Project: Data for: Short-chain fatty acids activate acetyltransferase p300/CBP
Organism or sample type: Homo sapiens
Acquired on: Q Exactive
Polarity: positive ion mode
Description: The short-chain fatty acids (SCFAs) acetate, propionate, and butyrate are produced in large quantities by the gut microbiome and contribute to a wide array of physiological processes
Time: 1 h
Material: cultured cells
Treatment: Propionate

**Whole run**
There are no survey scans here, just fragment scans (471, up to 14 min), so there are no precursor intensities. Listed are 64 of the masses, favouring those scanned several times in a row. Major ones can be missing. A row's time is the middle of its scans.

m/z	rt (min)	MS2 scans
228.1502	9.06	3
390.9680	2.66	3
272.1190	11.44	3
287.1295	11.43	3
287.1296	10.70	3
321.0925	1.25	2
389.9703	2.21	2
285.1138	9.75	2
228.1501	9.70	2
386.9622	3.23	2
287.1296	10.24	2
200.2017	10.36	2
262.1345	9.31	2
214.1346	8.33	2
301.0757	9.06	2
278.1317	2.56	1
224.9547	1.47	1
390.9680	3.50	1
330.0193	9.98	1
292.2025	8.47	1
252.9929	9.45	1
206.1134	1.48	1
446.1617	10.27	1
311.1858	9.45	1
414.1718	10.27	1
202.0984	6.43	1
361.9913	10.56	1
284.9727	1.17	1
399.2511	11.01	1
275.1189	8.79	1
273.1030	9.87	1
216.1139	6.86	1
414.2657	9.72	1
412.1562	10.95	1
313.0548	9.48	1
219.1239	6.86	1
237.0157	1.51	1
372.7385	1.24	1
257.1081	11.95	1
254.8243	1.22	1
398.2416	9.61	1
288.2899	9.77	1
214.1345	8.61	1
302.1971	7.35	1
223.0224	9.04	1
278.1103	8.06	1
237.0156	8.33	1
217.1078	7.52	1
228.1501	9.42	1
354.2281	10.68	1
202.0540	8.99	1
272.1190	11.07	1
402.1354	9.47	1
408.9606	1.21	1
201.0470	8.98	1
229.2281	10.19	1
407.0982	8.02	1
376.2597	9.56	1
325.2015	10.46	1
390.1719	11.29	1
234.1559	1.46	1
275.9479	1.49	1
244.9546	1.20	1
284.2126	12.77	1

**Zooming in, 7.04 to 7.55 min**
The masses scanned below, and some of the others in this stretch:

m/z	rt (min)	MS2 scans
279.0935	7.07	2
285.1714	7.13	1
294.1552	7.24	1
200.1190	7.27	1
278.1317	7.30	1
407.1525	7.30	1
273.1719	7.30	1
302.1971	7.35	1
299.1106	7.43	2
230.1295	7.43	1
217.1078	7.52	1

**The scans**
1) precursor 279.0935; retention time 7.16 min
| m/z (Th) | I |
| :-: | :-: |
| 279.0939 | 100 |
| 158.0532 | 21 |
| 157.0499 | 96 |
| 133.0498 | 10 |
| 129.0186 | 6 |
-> Ion formula probably C18H16OP+. Some main peaks are unassigned, so the spectrum may be mixed.

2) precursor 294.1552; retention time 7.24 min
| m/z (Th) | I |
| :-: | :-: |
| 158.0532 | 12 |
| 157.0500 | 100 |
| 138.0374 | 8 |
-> Ion formula probably C12H24NO7+. Estimated probability 0.80.
Ranked candidates for C12H20O7 [M+NH4]+: Triethyl citrate, CCOC(=O)CC(O)(CC(=O)OCC)C(=O)OCC (0.15); not listed (0.85)

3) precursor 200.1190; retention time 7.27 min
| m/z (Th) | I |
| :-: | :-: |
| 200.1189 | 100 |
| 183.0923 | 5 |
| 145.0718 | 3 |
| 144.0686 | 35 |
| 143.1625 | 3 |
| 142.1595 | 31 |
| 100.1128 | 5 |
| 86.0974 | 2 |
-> [M+H]+ of C12H13N3; best candidate, uncertain: N-(propan-2-ylideneamino)quinolin-2-amine, CC(C)=NNc1ccc2ccccc2n1. Estimated probability 0.55.
Ranked candidates for C12H13N3 [M+H]+: N-(propan-2-ylideneamino)quinolin-2-amine, CC(C)=NNc1ccc2ccccc2n1 (0.55); N-(propan-2-ylideneamino)quinolin-8-amine, CC(C)=NNc1cccc2cccnc12 (0.10); N-(propan-2-ylideneamino)isoquinolin-1-amine, CC(C)=NNc1nccc2ccccc12 (0.03); not listed (0.32)
Assigned peaks: 144.0686 C9H8N2+•; 183.0923 C12H11N2+ (NH3 lost); 200.1189 C12H14N3+ (precursor)

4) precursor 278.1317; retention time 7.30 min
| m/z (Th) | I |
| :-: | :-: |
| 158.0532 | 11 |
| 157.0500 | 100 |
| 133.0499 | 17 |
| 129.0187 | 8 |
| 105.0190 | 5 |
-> [M+H]+ of C12H20O7; best candidate, uncertain: Triethyl citrate, CCOC(=O)CC(O)(CC(=O)OCC)C(=O)OCC. What was isolated is the M+1 isotope of that ion. Estimated probability 0.66.

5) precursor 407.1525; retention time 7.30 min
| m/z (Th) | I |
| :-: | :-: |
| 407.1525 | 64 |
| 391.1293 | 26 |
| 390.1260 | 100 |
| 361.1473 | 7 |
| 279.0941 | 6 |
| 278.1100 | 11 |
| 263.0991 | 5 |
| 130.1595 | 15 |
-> Neutral losses: NH3 to 390.1260, C5H7NO3 to 278.1100. Small ions: 130.1595 C8H20N+. Candidate ion formulas, none certain: C17H28KN4O3S+ 0.08. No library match.

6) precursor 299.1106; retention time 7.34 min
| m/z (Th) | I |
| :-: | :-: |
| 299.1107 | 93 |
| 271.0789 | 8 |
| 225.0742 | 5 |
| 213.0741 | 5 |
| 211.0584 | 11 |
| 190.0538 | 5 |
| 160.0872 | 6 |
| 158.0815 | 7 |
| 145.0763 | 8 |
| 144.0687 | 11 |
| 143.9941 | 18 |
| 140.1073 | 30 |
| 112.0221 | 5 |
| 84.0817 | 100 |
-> Small ions: 160.0872 C9H10N3+, 158.0815 C7H12NO3+, 145.0763 C9H9N2+, 140.1073 C8H14NO+. No formula scored well. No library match.

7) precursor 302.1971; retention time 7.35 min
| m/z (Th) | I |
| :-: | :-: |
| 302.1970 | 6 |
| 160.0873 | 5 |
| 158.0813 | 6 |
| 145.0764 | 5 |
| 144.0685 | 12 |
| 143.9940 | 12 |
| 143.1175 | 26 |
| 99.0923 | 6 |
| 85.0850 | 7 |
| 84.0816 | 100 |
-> Ion formula probably C15H28NO5+. Estimated probability 0.51.
Assigned peaks: 84.0816 C5H10N+; 158.0813 C7H12NO3+ (C8H16O2 lost); 302.1970 C15H28NO5+ (precursor)

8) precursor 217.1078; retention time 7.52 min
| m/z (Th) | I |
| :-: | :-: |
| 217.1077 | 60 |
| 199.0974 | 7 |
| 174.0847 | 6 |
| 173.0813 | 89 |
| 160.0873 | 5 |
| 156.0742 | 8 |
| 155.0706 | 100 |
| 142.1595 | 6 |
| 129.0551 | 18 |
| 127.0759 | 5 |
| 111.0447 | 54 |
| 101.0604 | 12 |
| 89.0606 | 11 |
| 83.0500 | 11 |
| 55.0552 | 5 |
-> [M+H]+ of C10H16O5; best candidate, uncertain: Lactone G (AA-DEG), O=C1CCCCC(=O)OCCOCCO1. Estimated probability 0.62.
Ranked candidates for C10H16O5 [M+H]+: Lactone G (AA-DEG), O=C1CCCCC(=O)OCCOCCO1 (0.62); not listed (0.38)
Assigned peaks: 55.0552 C4H7+ (C6H10O5 lost); 83.0500 C5H7O+ (C5H10O4 lost); 89.0606 C4H9O2+ (C6H8O3 lost); 101.0604 C5H9O2+ (C5H8O3 lost); 111.0447 C6H7O2+ (C4H10O3 lost); 127.0759 C7H11O2+ (C3H6O3 lost); 129.0551 C6H9O3+ (C4H8O2 lost); 155.0706 C8H11O3+ (C2H6O2 lost); 173.0813 C8H13O4+ (C2H4O lost); 199.0974 C10H15O4+ (H2O lost); 217.1077 C10H17O5+ (precursor)

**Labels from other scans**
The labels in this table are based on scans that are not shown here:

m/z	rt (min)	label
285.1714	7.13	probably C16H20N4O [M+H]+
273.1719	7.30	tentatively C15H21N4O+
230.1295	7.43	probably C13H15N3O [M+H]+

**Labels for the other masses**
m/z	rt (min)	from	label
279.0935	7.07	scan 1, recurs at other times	tentatively C18H16OP+ (the spectrum may be mixed) (perhaps background, or a peak's tail)
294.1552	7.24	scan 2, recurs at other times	tentatively C12H24NO7+ (perhaps background, or a peak's tail)
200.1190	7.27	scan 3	tentatively N-(propan-2-ylideneamino)quinolin-2-amine, C12H13N3 [M+H]+
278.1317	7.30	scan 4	perhaps an isotope peak of C12H21O7+
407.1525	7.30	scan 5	unknown
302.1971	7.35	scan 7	tentatively C15H28NO5+
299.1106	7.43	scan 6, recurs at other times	unknown (perhaps background, or a peak's tail)
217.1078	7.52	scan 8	tentatively Lactone G (AA-DEG), C10H16O5 [M+H]+, usually a lab contaminant